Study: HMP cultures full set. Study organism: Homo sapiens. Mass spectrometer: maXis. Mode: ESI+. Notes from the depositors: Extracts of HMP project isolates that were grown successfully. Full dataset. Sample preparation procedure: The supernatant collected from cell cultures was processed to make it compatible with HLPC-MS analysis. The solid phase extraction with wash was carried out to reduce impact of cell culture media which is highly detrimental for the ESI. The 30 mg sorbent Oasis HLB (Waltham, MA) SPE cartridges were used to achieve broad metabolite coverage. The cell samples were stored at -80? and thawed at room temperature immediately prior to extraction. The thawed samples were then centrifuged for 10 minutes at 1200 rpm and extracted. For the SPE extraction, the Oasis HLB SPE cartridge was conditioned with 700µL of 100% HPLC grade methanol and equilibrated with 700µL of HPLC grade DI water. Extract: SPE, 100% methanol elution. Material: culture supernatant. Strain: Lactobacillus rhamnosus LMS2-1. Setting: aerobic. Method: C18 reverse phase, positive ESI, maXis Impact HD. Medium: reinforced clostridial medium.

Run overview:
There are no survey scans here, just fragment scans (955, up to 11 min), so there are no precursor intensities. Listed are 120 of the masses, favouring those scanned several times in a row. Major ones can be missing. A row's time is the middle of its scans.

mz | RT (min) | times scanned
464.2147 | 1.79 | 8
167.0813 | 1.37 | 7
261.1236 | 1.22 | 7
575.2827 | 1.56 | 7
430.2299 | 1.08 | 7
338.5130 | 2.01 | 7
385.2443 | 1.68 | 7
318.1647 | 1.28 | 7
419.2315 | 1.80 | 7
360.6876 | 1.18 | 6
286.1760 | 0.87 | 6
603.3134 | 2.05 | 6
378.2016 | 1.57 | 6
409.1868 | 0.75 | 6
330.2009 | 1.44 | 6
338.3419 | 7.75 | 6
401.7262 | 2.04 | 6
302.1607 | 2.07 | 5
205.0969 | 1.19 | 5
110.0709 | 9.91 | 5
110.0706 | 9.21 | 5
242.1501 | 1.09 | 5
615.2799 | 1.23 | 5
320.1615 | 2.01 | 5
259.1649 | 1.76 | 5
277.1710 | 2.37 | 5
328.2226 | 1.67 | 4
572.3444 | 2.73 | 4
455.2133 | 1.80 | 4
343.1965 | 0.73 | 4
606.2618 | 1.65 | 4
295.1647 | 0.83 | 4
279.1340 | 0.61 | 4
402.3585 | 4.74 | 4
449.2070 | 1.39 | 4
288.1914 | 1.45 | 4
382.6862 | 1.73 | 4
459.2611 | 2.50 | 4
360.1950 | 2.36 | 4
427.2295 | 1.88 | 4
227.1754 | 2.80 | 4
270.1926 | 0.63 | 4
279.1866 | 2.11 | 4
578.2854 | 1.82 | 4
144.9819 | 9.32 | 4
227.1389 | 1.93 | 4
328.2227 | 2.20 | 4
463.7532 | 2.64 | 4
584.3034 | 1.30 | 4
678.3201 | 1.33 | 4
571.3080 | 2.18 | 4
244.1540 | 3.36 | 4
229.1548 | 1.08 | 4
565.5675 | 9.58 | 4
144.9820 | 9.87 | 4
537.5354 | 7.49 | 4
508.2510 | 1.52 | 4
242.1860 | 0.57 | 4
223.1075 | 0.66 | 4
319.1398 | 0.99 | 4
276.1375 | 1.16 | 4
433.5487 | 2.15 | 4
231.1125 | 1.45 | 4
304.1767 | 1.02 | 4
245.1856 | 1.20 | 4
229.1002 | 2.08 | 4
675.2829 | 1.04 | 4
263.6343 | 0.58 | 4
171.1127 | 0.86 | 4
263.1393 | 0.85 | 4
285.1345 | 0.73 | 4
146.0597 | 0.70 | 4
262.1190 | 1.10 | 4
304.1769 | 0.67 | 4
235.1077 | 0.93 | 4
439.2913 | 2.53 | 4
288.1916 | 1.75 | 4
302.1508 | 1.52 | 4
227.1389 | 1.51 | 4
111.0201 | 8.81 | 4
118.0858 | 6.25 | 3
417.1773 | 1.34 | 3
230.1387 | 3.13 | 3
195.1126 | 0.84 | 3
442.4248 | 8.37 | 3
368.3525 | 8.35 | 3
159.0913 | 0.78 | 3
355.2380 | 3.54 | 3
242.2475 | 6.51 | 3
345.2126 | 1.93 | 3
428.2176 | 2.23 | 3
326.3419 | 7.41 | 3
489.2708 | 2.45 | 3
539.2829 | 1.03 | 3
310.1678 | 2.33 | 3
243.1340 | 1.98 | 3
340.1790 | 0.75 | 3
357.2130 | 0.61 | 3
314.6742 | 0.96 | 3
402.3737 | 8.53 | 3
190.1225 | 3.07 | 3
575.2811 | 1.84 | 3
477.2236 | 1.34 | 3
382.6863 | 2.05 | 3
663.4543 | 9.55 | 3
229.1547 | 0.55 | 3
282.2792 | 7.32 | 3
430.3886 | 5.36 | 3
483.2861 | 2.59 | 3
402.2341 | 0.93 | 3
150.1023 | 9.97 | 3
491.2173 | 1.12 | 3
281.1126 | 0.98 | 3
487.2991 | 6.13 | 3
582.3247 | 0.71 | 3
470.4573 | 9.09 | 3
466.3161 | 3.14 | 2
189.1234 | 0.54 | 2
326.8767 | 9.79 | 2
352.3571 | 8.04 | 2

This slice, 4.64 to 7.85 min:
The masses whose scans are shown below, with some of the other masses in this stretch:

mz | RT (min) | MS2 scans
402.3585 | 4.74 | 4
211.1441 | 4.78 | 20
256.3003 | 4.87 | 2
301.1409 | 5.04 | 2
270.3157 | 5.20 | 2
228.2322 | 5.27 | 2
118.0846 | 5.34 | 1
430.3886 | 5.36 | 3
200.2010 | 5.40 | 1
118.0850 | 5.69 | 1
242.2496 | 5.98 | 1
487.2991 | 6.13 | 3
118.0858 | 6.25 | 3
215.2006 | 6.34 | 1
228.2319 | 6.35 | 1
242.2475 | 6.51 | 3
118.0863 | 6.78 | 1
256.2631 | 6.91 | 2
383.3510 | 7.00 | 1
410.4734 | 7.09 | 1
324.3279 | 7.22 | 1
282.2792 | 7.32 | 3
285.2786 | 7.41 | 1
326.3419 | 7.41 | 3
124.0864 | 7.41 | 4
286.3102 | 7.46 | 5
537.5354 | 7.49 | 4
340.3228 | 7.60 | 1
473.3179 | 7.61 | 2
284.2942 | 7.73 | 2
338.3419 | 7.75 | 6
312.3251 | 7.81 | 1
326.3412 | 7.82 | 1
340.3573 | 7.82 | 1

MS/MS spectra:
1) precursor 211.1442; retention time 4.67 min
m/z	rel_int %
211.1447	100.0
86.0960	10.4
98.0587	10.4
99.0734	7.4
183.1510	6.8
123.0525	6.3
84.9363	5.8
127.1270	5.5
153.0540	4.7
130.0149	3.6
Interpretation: C11H19N2O2+; most likely C11H18N2O2 as [M+H]+. No structure assigned.

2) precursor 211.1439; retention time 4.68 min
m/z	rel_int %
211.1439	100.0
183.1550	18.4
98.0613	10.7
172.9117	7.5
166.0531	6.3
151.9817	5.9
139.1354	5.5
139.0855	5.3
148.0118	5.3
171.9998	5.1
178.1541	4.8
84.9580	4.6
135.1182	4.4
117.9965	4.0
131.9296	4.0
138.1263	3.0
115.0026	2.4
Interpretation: C11H19N2O2+; most likely C11H18N2O2 as [M+H]+. No structure assigned.

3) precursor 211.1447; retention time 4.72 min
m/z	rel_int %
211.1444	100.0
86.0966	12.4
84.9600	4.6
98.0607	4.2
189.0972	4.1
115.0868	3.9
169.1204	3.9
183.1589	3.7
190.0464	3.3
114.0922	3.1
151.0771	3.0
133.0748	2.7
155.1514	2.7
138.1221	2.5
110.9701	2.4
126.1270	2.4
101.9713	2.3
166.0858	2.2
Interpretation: Tentative composition C11H19N2O2+.

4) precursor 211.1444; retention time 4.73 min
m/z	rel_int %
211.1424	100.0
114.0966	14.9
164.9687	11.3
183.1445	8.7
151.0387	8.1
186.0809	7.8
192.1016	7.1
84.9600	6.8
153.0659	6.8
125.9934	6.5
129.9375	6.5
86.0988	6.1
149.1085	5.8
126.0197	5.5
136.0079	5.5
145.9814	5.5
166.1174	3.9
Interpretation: Ion formula C11H19N2O2+; adduct and structure open. A better scan would help confirm this.

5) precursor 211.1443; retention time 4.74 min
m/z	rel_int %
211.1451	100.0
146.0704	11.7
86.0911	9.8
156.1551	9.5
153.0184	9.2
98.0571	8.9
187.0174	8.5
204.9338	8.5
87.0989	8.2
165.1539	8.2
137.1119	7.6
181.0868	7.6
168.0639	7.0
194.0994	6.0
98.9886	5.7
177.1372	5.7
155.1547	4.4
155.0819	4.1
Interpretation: Tentative composition C11H19N2O2+.

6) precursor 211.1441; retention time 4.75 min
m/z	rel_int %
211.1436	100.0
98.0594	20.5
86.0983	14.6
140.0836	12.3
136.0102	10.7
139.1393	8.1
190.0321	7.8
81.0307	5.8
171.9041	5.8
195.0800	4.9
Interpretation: C11H19N2O2+; most likely C11H18N2O2 as [M+H]+. No structure assigned.

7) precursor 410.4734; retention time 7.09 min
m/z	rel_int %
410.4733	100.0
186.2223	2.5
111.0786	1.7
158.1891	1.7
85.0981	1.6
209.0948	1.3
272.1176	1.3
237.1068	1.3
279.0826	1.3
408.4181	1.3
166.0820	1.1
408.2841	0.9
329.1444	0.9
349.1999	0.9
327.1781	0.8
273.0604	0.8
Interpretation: Tentative composition C28H60N+.

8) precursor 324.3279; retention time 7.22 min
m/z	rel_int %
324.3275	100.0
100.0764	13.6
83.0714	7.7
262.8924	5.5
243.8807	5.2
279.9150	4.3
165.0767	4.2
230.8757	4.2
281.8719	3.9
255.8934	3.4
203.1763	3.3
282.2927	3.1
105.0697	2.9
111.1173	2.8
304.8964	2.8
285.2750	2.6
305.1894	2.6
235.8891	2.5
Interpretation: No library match. Formula: undetermined. By mass alone: 111.1173 C8H15+, 105.0697 C8H9+, 100.0764 C5H10NO+.

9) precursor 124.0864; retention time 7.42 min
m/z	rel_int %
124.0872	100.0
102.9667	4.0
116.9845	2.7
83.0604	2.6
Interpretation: Tentative composition C6H10N3+.

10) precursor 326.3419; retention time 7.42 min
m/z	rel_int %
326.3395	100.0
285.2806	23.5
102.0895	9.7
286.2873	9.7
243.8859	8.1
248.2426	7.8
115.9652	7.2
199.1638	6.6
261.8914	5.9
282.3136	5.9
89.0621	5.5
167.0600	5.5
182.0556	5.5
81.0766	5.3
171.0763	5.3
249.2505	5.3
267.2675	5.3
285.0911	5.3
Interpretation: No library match. Formula: undetermined. Precursor loses C3H9N to 267.2675.

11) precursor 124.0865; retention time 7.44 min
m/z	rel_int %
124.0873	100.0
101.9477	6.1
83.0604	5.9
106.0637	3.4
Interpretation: Tentative composition C6H10N3+.

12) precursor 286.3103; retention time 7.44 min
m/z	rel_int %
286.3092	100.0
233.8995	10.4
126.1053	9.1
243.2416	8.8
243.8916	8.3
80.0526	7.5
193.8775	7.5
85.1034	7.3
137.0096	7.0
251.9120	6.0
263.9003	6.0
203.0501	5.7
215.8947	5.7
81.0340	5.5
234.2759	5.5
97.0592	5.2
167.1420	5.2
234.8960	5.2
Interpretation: Tentative composition C18H40NO+.

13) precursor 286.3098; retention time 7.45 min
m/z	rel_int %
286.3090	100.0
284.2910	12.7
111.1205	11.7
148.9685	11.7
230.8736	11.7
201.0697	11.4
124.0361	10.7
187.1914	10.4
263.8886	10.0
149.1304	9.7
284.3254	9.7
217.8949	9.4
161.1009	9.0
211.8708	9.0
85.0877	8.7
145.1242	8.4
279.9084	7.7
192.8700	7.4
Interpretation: Tentative composition C18H40NO+.

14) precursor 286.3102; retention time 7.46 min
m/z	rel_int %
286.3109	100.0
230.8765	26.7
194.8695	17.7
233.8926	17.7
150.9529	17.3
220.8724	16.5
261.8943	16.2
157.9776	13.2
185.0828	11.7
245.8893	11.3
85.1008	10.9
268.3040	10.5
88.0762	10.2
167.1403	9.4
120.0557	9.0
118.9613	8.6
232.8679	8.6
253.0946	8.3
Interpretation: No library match. Formula: undetermined. By mass alone: 88.0762 C4H10NO+, 85.1008 C6H13+.

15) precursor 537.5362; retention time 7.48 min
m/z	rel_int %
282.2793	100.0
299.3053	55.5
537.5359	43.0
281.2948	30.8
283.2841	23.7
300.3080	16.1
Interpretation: Tentatively N-[2-(hexadecanoylamino)ethyl]hexadecanamide, CCCCCCCCCCCCCCCC(=O)NCCNC(=O)CCCCCCCCCCCCCCC or a related isomer (C34H68N2O2, [M+H]+). (p = 0.67). Class: Fatty Acyls.
Assigned peaks: 537.5359 = C34H69N2O2+ (precursor) | 299.3053 = C18H39N2O+ | 282.2793 = C18H36NO+ | 281.2948 = C18H37N2+

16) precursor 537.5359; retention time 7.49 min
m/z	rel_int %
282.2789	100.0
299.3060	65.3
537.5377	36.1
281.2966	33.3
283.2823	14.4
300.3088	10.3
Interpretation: Tentatively N-[2-(hexadecanoylamino)ethyl]hexadecanamide, CCCCCCCCCCCCCCCC(=O)NCCNC(=O)CCCCCCCCCCCCCCC or a related isomer (C34H68N2O2, [M+H]+). (p = 0.68). Class: Fatty Acyls.
Assigned peaks: 537.5377 = C34H69N2O2+ (precursor) | 299.3060 = C18H39N2O+ | 282.2789 = C18H36NO+

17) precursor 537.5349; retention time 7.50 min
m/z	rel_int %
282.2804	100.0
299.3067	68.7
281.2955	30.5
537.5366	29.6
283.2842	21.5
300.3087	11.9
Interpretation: Ion formula C34H69N2O2+; adduct and structure open. A better scan would help confirm this.

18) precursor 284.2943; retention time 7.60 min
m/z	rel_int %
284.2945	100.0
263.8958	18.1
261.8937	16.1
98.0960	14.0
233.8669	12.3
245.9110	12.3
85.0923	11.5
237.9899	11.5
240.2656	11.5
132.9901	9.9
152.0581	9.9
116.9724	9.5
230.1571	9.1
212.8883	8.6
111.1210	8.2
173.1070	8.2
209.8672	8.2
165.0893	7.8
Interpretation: C18H38NO+; most likely C18H37NO as [M+H]+. No structure assigned.

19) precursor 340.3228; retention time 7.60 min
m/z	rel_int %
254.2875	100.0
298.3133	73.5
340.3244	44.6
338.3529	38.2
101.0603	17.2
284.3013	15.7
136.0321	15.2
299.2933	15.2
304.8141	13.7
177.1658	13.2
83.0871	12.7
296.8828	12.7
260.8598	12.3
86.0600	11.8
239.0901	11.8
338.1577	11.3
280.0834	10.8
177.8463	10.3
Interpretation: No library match. Formula: undetermined. By mass alone: 101.0603 C5H9O2+, 86.0600 C4H8NO+.

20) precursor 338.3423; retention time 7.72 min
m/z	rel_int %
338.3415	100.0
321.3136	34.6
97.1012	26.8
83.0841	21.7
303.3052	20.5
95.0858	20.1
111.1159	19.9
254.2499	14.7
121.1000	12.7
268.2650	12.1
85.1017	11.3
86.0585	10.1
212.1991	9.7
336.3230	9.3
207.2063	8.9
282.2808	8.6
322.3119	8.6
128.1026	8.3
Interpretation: Tentatively the lipid FA 22:1 amide (C22H43NO, [M+H]+). (p = 0.60).
Assigned peaks: 338.3415 = C22H44NO+ (precursor) | 321.3136 = C22H41O+ | 303.3052 = C22H39+ | 212.1991 = C13H26NO+ | 121.1000 = C9H13+ | 111.1159 = C8H15+ | 97.1012 = C7H13+ | 95.0858 = C7H11+ | 86.0585 = C4H8NO+ | 85.1017 = C6H13+ | 83.0841 = C6H11+

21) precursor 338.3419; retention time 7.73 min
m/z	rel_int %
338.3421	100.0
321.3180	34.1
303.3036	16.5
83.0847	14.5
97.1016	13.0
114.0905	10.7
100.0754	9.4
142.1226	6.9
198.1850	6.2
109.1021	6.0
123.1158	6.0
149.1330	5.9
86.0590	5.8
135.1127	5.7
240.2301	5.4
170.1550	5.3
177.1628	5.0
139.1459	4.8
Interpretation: Ion formula C22H44NO+; adduct and structure open. (p = 1.00). Class: Fatty Acyls.
Assigned peaks: 338.3421 = C22H44NO+ (precursor) | 303.3036 = C22H39+ | 240.2301 = C15H30NO+ | 198.1850 = C12H24NO+ | 177.1628 = C13H21+ | 149.1330 = C11H17+ | 142.1226 = C8H16NO+ | 123.1158 = C9H15+ | 114.0905 = C6H12NO+ | 100.0754 = C5H10NO+ | 97.1016 = C7H13+ | 86.0590 = C4H8NO+ | 83.0847 = C6H11+

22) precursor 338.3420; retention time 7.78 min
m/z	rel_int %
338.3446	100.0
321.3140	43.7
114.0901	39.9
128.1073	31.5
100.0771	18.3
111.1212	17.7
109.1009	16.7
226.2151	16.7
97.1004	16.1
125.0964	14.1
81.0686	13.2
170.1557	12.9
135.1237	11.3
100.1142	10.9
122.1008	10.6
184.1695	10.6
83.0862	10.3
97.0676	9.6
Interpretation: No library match. Candidate ion formulas, none certain: C22H44NO+ 0.86. If right, neutral C22H43NO, [M+H]+. Under C22H44NO+: assigned ions: 321.3140 C22H41O+, 226.2151 C14H28NO+, 184.1695 C11H22NO+, 128.1073 C7H14NO+, 125.0964 C8H13O+, 114.0901 C6H12NO+, 109.1009 C8H13+, 97.1004 C7H13+, 83.0862 C6H11+, 81.0686 C6H9+. Precursor loses NH3 to 321.3140.

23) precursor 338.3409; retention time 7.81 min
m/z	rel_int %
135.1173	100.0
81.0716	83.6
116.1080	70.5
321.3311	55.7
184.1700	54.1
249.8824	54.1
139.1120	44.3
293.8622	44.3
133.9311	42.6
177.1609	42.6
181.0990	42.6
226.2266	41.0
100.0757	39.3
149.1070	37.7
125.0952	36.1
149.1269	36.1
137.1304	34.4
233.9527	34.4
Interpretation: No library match. Formula: undetermined. By mass alone: 139.1120 C9H15O+, 135.1173 C10H15+.

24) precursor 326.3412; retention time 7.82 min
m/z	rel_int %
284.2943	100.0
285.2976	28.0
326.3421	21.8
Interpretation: C21H44NO+; most likely C21H43NO as [M+H]+. No structure assigned. (p = 0.97). Class: Fatty Acyls.
Chance of each structure for C21H43NO [M+H]+: N-propan-2-yloctadecanamide, CCCCCCCCCCCCCCCCCC(=O)NC(C)C: 0.33 | 16-methyl-N-propan-2-ylheptadecanamide, CC(C)CCCCCCCCCCCCCCC(=O)NC(C)C: 0.03 | something else: 0.64
Assigned peaks: 326.3421 = C21H44NO+ (precursor) | 284.2943 = C18H38NO+

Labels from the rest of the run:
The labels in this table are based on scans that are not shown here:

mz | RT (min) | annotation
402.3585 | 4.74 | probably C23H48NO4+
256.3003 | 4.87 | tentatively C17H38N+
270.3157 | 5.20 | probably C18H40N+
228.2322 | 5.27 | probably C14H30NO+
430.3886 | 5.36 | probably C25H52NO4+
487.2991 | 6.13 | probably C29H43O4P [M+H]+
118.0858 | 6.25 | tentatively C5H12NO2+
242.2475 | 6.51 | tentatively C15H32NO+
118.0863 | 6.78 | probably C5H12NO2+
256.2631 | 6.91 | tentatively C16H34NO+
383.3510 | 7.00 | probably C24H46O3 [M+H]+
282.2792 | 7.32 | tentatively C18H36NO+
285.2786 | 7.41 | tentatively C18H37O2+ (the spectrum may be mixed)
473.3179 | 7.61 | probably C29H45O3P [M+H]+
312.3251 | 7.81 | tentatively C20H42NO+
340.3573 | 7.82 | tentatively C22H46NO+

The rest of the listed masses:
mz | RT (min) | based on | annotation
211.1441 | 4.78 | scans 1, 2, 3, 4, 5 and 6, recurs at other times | probably C11H18N2O2 [M+H]+ (perhaps background, or a peak's tail)
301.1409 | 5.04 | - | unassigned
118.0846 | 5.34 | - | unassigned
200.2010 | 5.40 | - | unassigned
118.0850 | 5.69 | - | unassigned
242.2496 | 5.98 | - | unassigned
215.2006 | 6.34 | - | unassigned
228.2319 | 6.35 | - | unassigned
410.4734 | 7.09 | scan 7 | tentatively C28H60N+
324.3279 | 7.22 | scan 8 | unassigned
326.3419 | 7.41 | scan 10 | unassigned
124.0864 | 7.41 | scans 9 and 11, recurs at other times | tentatively C6H10N3+ (perhaps background, or a peak's tail)
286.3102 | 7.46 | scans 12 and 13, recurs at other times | tentatively C18H40NO+ (perhaps background, or a peak's tail)
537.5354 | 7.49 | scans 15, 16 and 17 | tentatively N-[2-(hexadecanoylamino)ethyl]hexadecanamide or an isomer, C34H68N2O2 [M+H]+, usually a lab contaminant
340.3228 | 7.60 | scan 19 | unassigned
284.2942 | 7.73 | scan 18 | probably C18H37NO [M+H]+
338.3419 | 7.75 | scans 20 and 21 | tentatively FA 22:1 amide, C22H43NO [M+H]+, usually a lab contaminant
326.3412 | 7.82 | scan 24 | probably C21H43NO [M+H]+